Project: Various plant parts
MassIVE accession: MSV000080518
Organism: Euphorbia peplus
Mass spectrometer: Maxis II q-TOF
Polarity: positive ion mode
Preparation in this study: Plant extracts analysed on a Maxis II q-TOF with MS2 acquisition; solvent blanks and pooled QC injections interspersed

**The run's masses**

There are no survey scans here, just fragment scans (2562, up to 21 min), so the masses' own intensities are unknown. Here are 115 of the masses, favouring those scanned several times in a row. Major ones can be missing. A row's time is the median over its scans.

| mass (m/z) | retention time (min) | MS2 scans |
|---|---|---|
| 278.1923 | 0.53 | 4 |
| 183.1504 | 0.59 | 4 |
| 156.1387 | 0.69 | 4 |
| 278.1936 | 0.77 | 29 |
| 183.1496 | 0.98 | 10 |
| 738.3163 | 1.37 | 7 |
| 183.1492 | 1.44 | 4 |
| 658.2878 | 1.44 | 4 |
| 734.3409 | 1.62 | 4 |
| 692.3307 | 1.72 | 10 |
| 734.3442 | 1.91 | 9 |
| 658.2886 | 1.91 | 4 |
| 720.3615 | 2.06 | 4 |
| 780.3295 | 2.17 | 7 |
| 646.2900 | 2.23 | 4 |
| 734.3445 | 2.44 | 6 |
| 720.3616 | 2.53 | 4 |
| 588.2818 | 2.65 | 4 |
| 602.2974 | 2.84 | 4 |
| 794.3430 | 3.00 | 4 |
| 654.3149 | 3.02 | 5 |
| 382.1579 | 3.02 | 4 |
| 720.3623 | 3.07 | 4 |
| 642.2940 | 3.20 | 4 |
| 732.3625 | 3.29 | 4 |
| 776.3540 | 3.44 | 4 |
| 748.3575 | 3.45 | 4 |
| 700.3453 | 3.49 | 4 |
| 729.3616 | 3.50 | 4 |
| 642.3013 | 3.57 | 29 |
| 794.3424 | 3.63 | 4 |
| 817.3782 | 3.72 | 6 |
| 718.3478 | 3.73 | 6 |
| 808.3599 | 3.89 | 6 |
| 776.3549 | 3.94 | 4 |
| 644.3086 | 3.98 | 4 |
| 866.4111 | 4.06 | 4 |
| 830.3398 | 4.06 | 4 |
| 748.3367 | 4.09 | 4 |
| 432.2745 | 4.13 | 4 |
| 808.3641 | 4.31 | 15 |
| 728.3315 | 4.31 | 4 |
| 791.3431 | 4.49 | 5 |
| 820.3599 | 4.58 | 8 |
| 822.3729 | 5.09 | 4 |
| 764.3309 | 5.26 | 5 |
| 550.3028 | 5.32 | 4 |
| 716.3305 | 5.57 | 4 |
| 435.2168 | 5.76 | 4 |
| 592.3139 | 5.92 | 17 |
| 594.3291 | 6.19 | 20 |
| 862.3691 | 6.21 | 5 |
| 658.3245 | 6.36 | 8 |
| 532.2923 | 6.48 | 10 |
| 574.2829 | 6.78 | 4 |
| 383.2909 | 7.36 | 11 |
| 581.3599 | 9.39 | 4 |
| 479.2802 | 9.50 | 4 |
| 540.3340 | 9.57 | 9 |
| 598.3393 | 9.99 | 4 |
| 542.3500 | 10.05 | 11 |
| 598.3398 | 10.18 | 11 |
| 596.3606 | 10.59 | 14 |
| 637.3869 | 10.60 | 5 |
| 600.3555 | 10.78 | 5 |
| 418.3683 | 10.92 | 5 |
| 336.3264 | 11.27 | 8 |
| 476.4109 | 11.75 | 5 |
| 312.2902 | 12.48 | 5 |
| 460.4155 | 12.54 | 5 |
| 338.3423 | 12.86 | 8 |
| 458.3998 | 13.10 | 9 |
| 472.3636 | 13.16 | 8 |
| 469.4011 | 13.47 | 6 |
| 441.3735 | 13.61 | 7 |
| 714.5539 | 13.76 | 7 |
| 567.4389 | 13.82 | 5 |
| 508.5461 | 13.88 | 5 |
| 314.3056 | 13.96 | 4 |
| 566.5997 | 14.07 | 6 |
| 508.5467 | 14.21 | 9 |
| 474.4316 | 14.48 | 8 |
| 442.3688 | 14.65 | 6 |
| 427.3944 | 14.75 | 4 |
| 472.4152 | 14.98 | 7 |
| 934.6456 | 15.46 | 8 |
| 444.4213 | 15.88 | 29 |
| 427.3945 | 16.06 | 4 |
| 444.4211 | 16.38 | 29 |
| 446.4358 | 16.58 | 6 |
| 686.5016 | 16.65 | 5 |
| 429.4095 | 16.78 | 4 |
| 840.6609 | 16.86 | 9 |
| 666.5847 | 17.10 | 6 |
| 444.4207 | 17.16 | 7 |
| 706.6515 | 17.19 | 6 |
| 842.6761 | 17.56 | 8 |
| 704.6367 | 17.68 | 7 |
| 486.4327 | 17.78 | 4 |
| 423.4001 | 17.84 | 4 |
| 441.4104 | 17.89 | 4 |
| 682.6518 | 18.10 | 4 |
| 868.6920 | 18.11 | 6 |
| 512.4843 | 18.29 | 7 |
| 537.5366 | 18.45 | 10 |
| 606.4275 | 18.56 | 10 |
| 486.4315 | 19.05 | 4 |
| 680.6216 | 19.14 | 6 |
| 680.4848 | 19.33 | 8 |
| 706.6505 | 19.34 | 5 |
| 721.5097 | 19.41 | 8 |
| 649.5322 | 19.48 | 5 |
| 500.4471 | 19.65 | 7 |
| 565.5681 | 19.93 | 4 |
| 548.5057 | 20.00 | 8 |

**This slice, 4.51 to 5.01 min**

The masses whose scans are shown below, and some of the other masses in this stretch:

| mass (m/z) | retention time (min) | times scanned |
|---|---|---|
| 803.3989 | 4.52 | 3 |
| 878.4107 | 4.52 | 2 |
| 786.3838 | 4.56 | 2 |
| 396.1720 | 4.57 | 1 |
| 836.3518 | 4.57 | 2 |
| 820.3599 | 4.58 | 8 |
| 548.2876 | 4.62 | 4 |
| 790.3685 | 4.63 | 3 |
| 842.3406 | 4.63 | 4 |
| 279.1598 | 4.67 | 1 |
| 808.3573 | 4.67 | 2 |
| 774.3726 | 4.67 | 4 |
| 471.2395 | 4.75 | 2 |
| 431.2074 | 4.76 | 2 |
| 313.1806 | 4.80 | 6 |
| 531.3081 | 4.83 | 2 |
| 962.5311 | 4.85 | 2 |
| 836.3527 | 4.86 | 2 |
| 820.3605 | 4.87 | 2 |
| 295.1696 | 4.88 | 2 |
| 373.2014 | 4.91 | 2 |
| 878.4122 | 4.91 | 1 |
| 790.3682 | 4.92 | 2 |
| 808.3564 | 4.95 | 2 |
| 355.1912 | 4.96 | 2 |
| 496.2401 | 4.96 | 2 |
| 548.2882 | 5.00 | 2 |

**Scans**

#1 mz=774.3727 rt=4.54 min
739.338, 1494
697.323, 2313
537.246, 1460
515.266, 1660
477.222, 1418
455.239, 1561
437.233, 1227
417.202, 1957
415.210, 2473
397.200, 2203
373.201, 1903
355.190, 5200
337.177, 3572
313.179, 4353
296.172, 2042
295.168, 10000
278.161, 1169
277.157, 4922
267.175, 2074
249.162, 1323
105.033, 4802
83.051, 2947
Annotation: Likely formula C40H52O14 ([M+NH4]+, ion C40H56NO14+).
Peaks: 739.338 C40H51O13+ | 697.323 C38H49O12+ | 537.246 C31H37O8+ | 455.239 C27H35O6+ | 417.202 C27H29O4+ | 415.210 C24H31O6+ | 397.200 C24H29O5+ | 355.190 C22H27O4+ | 337.177 C22H25O3+ | 313.179 C20H25O3+ | 295.168 C20H23O2+ | 277.157 C20H21O+ | 267.175 C19H23O+ | 249.162 C19H21+ | 105.033 C7H5O+

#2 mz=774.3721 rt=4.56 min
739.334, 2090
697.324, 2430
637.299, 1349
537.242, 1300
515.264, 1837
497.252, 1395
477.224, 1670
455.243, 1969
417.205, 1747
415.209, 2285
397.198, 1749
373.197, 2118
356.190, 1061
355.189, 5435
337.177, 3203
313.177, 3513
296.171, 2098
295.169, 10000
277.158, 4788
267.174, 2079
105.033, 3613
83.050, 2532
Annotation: Likely formula C40H52O14 ([M+NH4]+, ion C40H56NO14+).
Peaks: 739.334 C40H51O13+ | 697.324 C38H49O12+ | 637.299 C36H45O10+ | 537.242 C31H37O8+ | 477.224 C29H33O6+ | 417.205 C27H29O4+ | 355.189 C22H27O4+ | 337.177 C22H25O3+ | 313.177 C20H25O3+ | 295.169 C20H23O2+ | 277.158 C20H21O+ | 267.174 C19H23O+ | 105.033 C7H5O+ | 83.050 C5H7O+

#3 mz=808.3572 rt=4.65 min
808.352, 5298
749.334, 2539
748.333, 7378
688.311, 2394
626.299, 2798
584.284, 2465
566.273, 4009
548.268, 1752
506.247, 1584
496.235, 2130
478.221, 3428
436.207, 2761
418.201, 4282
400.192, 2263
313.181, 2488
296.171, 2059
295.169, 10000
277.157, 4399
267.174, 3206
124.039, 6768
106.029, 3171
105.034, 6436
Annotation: [M+H]+ of C43H53NO14; a weak lead is Jatrophane 3, C=C1C(OC(=O)C(C)C)C(O)C(OC(=O)c2cccnc2)C(C)(C)C=CC(C)C(OC(C)=O)C2(O)CC(C)(OC(C)=O)C(OC(=O)c3ccccc3)C2C1OC(C)=O or something close to it. Class: Prenol lipids.
Peaks: 808.352 C43H54NO14+ (precursor) | 748.333 C41H50NO12+ | 688.311 C39H46NO10+ | 626.299 C34H44NO10+ | 478.221 C28H32NO6+ | 418.201 C26H28NO4+ | 313.181 C20H25O3+ | 295.169 C20H23O2+ | 277.157 C20H21O+ | 267.174 C19H23O+ | 124.039 C6H6NO2+ | 106.029 C6H4NO+ | 105.034 C7H5O+

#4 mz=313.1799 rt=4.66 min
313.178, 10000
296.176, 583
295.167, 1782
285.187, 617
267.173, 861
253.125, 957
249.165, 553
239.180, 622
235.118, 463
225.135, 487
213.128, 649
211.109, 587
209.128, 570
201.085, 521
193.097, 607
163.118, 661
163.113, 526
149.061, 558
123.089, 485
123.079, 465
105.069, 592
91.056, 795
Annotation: Composition C20H25O3+; not identified further.
Peaks: 313.178 C20H25O3+ (precursor) | 295.167 C20H23O2+ | 285.187 C19H25O2+ | 267.173 C19H23O+ | 249.165 C19H21+ | 239.180 C18H23+ | 213.128 C15H17O+ | 211.109 C15H15O+ | 123.079 C8H11O+ | 105.069 C8H9+ | 91.056 C7H7+

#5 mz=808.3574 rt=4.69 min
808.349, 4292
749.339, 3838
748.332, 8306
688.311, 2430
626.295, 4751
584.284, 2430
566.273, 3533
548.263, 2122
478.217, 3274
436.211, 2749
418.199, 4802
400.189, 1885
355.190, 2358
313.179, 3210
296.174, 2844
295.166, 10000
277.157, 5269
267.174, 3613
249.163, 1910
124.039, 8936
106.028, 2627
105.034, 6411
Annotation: [M+H]+ of C43H53NO14; a weak lead is Jatrophane 3, C=C1C(OC(=O)C(C)C)C(O)C(OC(=O)c2cccnc2)C(C)(C)C=CC(C)C(OC(C)=O)C2(O)CC(C)(OC(C)=O)C(OC(=O)c3ccccc3)C2C1OC(C)=O or something close to it. Class: Prenol lipids.
Peaks: 808.349 C43H54NO14+ (precursor) | 748.332 C41H50NO12+ | 688.311 C39H46NO10+ | 418.199 C26H28NO4+ | 400.189 C26H26NO3+ | 355.190 C22H27O4+ | 313.179 C20H25O3+ | 295.166 C20H23O2+ | 277.157 C20H21O+ | 267.174 C19H23O+ | 249.163 C19H21+ | 124.039 C6H6NO2+ | 106.028 C6H4NO+ | 105.034 C7H5O+

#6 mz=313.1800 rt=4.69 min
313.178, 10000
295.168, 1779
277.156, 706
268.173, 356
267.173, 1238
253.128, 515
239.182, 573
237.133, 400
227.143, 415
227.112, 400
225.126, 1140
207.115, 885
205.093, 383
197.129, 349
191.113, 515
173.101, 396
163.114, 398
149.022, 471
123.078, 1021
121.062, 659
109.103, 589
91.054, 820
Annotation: Composition C20H25O3+; not identified further.
Peaks: 313.178 C20H25O3+ (precursor) | 295.168 C20H23O2+ | 277.156 C20H21O+ | 267.173 C19H23O+ | 227.143 C16H19O+ | 225.126 C16H17O+ | 207.115 C16H15+ | 149.022 C8H5O3+ | 123.078 C8H11O+ | 91.054 C7H7+

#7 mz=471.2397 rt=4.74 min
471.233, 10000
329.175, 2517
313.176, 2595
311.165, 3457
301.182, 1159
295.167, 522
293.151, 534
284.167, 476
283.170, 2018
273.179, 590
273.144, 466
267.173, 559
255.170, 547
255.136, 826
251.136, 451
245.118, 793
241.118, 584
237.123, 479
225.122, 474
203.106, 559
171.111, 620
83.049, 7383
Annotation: Composition C27H35O7+; not identified further.
Peaks: 471.233 C27H35O7+ (precursor) | 329.175 C20H25O4+ | 313.176 C20H25O3+ | 311.165 C20H23O3+ | 301.182 C19H25O3+ | 295.167 C20H23O2+ | 293.151 C20H21O2+ | 283.170 C19H23O2+ | 267.173 C19H23O+ | 255.136 C17H19O2+ | 245.118 C15H17O3+ | 203.106 C13H15O2+ | 83.049 C5H7O+

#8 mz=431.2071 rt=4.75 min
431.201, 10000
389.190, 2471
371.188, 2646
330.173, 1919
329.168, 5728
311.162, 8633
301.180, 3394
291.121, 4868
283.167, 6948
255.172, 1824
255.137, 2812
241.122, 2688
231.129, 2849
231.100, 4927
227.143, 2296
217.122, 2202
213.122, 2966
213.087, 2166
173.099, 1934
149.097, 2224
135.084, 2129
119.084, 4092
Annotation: Tentative composition C24H31O7+.
Peaks: 431.201 C24H31O7+ (precursor) | 371.188 C22H27O5+ | 311.162 C20H23O3+ | 301.180 C19H25O3+ | 291.121 C16H19O5+ | 283.167 C19H23O2+ | 255.172 C18H23O+ | 255.137 C17H19O2+ | 241.122 C16H17O2+ | 231.100 C14H15O3+ | 227.143 C16H19O+ | 217.122 C14H17O2+ | 149.097 C10H13O+ | 119.084 C9H11+

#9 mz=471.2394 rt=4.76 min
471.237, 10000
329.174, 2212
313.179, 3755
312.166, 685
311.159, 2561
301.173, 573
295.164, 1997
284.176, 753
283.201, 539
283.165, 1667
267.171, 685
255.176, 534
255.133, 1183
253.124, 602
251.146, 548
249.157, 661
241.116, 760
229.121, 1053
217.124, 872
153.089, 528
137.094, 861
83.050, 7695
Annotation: Composition C27H35O7+; not identified further.
Peaks: 471.237 C27H35O7+ (precursor) | 329.174 C20H25O4+ | 313.179 C20H25O3+ | 283.165 C19H23O2+ | 267.171 C19H23O+ | 255.176 C18H23O+ | 253.124 C17H17O2+ | 251.146 C11H23O6+ | 229.121 C15H17O2+ | 217.124 C14H17O2+ | 153.089 C9H13O2+ | 137.094 C9H13O+ | 83.050 C5H7O+

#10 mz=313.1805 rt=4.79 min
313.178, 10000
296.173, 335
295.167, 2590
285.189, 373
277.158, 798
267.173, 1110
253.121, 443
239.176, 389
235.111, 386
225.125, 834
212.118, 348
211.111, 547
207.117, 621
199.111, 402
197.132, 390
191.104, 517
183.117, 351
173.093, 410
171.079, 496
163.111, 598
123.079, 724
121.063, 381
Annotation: Tentative composition C20H25O3+.
Peaks: 313.178 C20H25O3+ (precursor) | 295.167 C20H23O2+ | 277.158 C20H21O+ | 267.173 C19H23O+ | 253.121 C17H17O2+ | 239.176 C18H23+ | 235.111 C17H15O+ | 225.125 C16H17O+ | 211.111 C15H15O+ | 207.117 C16H15+ | 199.111 C14H15O+ | 197.132 C15H17+ | 191.104 C12H15O2+ | 183.117 C14H15+ | 171.079 C12H11O+ | 163.111 C11H15O+ | 123.079 C8H11O+ | 121.063 C8H9O+

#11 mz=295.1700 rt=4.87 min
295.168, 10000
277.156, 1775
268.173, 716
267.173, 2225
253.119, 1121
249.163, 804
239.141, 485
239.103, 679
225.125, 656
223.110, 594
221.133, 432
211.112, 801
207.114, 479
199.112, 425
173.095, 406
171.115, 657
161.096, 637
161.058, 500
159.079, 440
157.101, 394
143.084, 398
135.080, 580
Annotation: Tentative composition C20H23O2+.
Peaks: 295.168 C20H23O2+ (precursor) | 277.156 C20H21O+ | 267.173 C19H23O+ | 253.119 C17H17O2+ | 249.163 C19H21+ | 239.141 C17H19O+ | 239.103 C16H15O2+ | 225.125 C16H17O+ | 223.110 C16H15O+ | 221.133 C17H17+ | 211.112 C15H15O+ | 207.114 C16H15+ | 199.112 C14H15O+ | 173.095 C12H13O+ | 171.115 C13H15+ | 161.096 C11H13O+ | 161.058 C10H9O2+ | 159.079 C11H11O+ | 157.101 C12H13+ | 143.084 C11H11+ | 135.080 C9H11O+

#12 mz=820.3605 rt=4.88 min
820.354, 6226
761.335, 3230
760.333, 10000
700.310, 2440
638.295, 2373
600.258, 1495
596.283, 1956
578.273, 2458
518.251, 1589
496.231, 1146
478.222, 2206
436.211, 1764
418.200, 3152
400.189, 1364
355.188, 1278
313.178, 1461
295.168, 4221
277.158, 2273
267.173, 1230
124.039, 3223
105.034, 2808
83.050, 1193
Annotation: Likely formula C44H53NO14 ([M+H]+, ion C44H54NO14+).
Peaks: 820.354 C44H54NO14+ (precursor) | 760.333 C42H50NO12+ | 700.310 C40H46NO10+ | 518.251 C31H36NO6+ | 496.231 C28H34NO7+ | 436.211 C26H30NO5+ | 418.200 C26H28NO4+ | 400.189 C26H26NO3+ | 355.188 C22H27O4+ | 313.178 C20H25O3+ | 295.168 C20H23O2+ | 277.158 C20H21O+ | 267.173 C19H23O+ | 124.039 C6H6NO2+ | 105.034 C7H5O+ | 83.050 C5H7O+

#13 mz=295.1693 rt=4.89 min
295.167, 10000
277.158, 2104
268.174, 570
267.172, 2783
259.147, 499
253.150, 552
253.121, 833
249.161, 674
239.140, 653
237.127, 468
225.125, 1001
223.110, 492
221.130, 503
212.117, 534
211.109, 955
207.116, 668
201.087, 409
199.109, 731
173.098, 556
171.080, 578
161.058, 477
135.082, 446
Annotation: Composition C20H23O2+; not identified further. This scan alone may not settle the call.
Peaks: 295.167 C20H23O2+ (precursor) | 277.158 C20H21O+ | 267.172 C19H23O+ | 259.147 C20H19+ | 253.121 C17H17O2+ | 249.161 C19H21+ | 239.140 C17H19O+ | 237.127 C17H17O+ | 225.125 C16H17O+ | 223.110 C16H15O+ | 221.130 C17H17+ | 211.109 C15H15O+ | 207.116 C16H15+ | 199.109 C14H15O+ | 171.080 C12H11O+ | 161.058 C10H9O2+

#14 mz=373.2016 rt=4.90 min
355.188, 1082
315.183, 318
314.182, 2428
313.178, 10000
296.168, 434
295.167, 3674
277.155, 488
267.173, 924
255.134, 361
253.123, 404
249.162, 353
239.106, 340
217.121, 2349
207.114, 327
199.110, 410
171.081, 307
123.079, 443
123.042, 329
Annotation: Likely formula C22H28O5 ([M+H]+, ion C22H29O5+).
Peaks: 355.188 C22H27O4+ | 313.178 C20H25O3+ | 295.167 C20H23O2+ | 277.155 C20H21O+ | 267.173 C19H23O+ | 253.123 C17H17O2+ | 217.121 C14H17O2+ | 199.110 C14H15O+ | 123.079 C8H11O+

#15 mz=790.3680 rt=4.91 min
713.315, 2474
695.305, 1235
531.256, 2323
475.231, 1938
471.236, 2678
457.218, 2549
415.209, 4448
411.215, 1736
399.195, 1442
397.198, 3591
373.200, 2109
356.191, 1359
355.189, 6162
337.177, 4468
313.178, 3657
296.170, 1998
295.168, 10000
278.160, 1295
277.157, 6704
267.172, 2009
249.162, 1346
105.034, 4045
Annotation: Likely formula C40H52O15 ([M+NH4]+, ion C40H56NO15+).
Peaks: 713.315 C38H49O13+ | 695.305 C38H47O12+ | 531.256 C29H39O9+ | 475.231 C26H35O8+ | 471.236 C27H35O7+ | 457.218 C26H33O7+ | 411.215 C25H31O5+ | 399.195 C27H27O3+ | 373.200 C22H29O5+ | 355.189 C22H27O4+ | 337.177 C22H25O3+ | 313.178 C20H25O3+ | 295.168 C20H23O2+ | 277.157 C20H21O+ | 267.172 C19H23O+ | 249.162 C19H21+ | 105.034 C7H5O+

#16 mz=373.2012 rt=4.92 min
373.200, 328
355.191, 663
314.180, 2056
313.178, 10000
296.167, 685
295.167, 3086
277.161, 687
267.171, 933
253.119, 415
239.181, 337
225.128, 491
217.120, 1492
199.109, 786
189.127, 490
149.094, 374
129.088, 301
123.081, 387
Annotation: Composition C22H29O5+; not identified further.
Peaks: 373.200 C22H29O5+ (precursor) | 355.191 C22H27O4+ | 313.178 C20H25O3+ | 295.167 C20H23O2+ | 277.161 C20H21O+ | 267.171 C19H23O+ | 253.119 C17H17O2+ | 225.128 C16H17O+ | 217.120 C14H17O2+ | 199.109 C14H15O+ | 189.127 C13H17O+

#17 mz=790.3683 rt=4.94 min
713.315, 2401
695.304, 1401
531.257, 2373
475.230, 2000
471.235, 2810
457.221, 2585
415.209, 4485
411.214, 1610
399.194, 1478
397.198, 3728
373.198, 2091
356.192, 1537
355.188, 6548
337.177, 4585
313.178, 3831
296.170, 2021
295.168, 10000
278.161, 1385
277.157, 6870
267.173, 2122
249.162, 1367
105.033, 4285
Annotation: Likely formula C40H52O15 ([M+NH4]+, ion C40H56NO15+).
Peaks: 713.315 C38H49O13+ | 695.304 C38H47O12+ | 475.230 C26H35O8+ | 471.235 C27H35O7+ | 457.221 C26H33O7+ | 415.209 C24H31O6+ | 399.194 C27H27O3+ | 355.188 C22H27O4+ | 337.177 C22H25O3+ | 313.178 C20H25O3+ | 295.168 C20H23O2+ | 277.157 C20H21O+ | 267.173 C19H23O+ | 249.162 C19H21+ | 105.033 C7H5O+

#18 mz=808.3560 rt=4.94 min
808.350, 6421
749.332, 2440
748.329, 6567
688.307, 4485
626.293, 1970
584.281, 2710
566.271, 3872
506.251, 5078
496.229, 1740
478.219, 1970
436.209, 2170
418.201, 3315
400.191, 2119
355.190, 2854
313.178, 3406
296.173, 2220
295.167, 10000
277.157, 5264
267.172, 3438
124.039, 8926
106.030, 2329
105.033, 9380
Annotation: [M+H]+ of C43H53NO14; a weak lead is Jatrophane 3, C=C1C(OC(=O)C(C)C)C(O)C(OC(=O)c2cccnc2)C(C)(C)C=CC(C)C(OC(C)=O)C2(O)CC(C)(OC(C)=O)C(OC(=O)c3ccccc3)C2C1OC(C)=O or something close to it. Class: Prenol lipids.
Peaks: 808.350 C43H54NO14+ (precursor) | 748.329 C41H50NO12+ | 688.307 C39H46NO10+ | 584.281 C32H42NO9+ | 566.271 C32H40NO8+ | 506.251 C30H36NO6+ | 496.229 C28H34NO7+ | 478.219 C28H32NO6+ | 418.201 C26H28NO4+ | 355.190 C22H27O4+ | 313.178 C20H25O3+ | 295.167 C20H23O2+ | 277.157 C20H21O+ | 267.172 C19H23O+ | 124.039 C6H6NO2+ | 106.030 C6H4NO+ | 105.033 C7H5O+

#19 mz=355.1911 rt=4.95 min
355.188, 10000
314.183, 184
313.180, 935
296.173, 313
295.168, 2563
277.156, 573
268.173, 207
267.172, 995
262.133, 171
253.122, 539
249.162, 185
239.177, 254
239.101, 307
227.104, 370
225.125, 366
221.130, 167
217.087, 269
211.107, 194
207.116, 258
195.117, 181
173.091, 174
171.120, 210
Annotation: Composition C22H27O4+; not identified further.
Peaks: 355.188 C22H27O4+ (precursor) | 313.180 C20H25O3+ | 295.168 C20H23O2+ | 277.156 C20H21O+ | 267.172 C19H23O+ | 253.122 C17H17O2+ | 249.162 C19H21+ | 239.177 C18H23+ | 227.104 C15H15O2+ | 225.125 C16H17O+ | 221.130 C17H17+ | 217.087 C13H13O3+ | 207.116 C16H15+ | 195.117 C15H15+

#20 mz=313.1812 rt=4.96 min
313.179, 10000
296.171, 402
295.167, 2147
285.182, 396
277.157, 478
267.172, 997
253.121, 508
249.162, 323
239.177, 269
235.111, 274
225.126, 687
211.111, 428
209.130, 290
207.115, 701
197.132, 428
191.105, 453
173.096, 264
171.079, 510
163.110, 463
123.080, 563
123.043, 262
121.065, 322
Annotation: Tentative composition C20H25O3+.
Peaks: 313.179 C20H25O3+ (precursor) | 295.167 C20H23O2+ | 285.182 C19H25O2+ | 277.157 C20H21O+ | 267.172 C19H23O+ | 253.121 C17H17O2+ | 249.162 C19H21+ | 239.177 C18H23+ | 235.111 C17H15O+ | 225.126 C16H17O+ | 211.111 C15H15O+ | 209.130 C16H17+ | 207.115 C16H15+ | 197.132 C15H17+ | 191.105 C12H15O2+ | 173.096 C12H13O+ | 171.079 C12H11O+ | 163.110 C11H15O+ | 123.080 C8H11O+ | 123.043 C7H7O2+ | 121.065 C8H9O+

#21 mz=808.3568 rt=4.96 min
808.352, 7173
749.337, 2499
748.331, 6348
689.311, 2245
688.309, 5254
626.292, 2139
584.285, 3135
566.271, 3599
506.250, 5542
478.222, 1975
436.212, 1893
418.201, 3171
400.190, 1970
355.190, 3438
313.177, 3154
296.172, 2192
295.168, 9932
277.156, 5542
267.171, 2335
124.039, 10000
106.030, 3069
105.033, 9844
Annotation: [M+H]+ of C43H53NO14; a weak lead is Jatrophane 3, C=C1C(OC(=O)C(C)C)C(O)C(OC(=O)c2cccnc2)C(C)(C)C=CC(C)C(OC(C)=O)C2(O)CC(C)(OC(C)=O)C(OC(=O)c3ccccc3)C2C1OC(C)=O or something close to it. Class: Prenol lipids.
Peaks: 808.352 C43H54NO14+ (precursor) | 748.331 C41H50NO12+ | 688.309 C39H46NO10+ | 566.271 C32H40NO8+ | 506.250 C30H36NO6+ | 400.190 C26H26NO3+ | 355.190 C22H27O4+ | 313.177 C20H25O3+ | 295.168 C20H23O2+ | 277.156 C20H21O+ | 267.171 C19H23O+ | 124.039 C6H6NO2+ | 106.030 C6H4NO+ | 105.033 C7H5O+

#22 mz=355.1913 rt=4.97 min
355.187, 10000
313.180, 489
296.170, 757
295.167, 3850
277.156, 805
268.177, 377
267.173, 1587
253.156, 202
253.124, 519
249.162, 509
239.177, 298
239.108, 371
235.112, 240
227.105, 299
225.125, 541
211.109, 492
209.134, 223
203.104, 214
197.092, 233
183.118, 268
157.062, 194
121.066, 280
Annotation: Composition C22H27O4+; not identified further.
Peaks: 355.187 C22H27O4+ (precursor) | 313.180 C20H25O3+ | 295.167 C20H23O2+ | 277.156 C20H21O+ | 267.173 C19H23O+ | 253.156 C18H21O+ | 253.124 C17H17O2+ | 249.162 C19H21+ | 239.177 C18H23+ | 239.108 C16H15O2+ | 235.112 C17H15O+ | 227.105 C15H15O2+ | 225.125 C16H17O+ | 211.109 C15H15O+ | 209.134 C16H17+ | 203.104 C13H15O2+ | 183.118 C14H15+ | 121.066 C8H9O+

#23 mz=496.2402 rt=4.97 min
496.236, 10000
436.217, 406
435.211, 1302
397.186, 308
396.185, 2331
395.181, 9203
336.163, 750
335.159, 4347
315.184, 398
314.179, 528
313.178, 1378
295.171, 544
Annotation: Tentative formulas, best first: C21H38NO12+ 0.20. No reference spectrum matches.

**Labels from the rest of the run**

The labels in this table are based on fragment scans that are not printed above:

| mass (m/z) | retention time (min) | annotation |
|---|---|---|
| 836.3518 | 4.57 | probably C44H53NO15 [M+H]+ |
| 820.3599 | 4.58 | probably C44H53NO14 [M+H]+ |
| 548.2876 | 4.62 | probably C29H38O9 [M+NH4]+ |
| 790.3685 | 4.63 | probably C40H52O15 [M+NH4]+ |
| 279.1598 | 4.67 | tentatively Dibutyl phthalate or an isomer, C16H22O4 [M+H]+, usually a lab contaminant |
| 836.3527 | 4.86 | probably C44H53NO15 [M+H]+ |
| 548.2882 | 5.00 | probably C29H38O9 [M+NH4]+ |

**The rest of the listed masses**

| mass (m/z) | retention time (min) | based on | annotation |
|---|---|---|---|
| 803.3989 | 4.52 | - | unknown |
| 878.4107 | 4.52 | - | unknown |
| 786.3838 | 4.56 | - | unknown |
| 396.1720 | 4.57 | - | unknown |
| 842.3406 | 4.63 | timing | probably [M+Na]+ of the molecule that gives 820.3599 (C44H53NO14) |
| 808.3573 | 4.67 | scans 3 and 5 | tentatively Jatrophane 3 or an isomer, C43H53NO14 [M+H]+ |
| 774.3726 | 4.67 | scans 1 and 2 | probably C40H52O14 [M+NH4]+ |
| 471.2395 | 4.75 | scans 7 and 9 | C27H35O7+ |
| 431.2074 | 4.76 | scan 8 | tentatively C24H31O7+ |
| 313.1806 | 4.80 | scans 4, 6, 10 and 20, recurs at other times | C20H25O3+ (perhaps background, or a peak's tail) |
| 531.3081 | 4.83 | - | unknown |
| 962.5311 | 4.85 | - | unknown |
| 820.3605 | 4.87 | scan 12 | probably C44H53NO14 [M+H]+ |
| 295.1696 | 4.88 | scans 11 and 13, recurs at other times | tentatively C20H23O2+ (perhaps background, or a peak's tail) |
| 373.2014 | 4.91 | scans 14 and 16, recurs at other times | probably C22H28O5 [M+H]+ (perhaps background, or a peak's tail) |
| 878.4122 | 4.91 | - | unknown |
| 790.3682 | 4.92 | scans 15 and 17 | probably C40H52O15 [M+NH4]+ |
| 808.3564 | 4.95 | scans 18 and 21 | tentatively Jatrophane 3 or an isomer, C43H53NO14 [M+H]+ |
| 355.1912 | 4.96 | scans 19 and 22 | C22H27O4+ |
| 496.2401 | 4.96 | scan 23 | unknown |

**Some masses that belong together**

- At 4.58 min, 2 masses probably come from one molecule, C44H53NO14: 820.3599 [M+H]+ and 842.3406 [M+Na]+.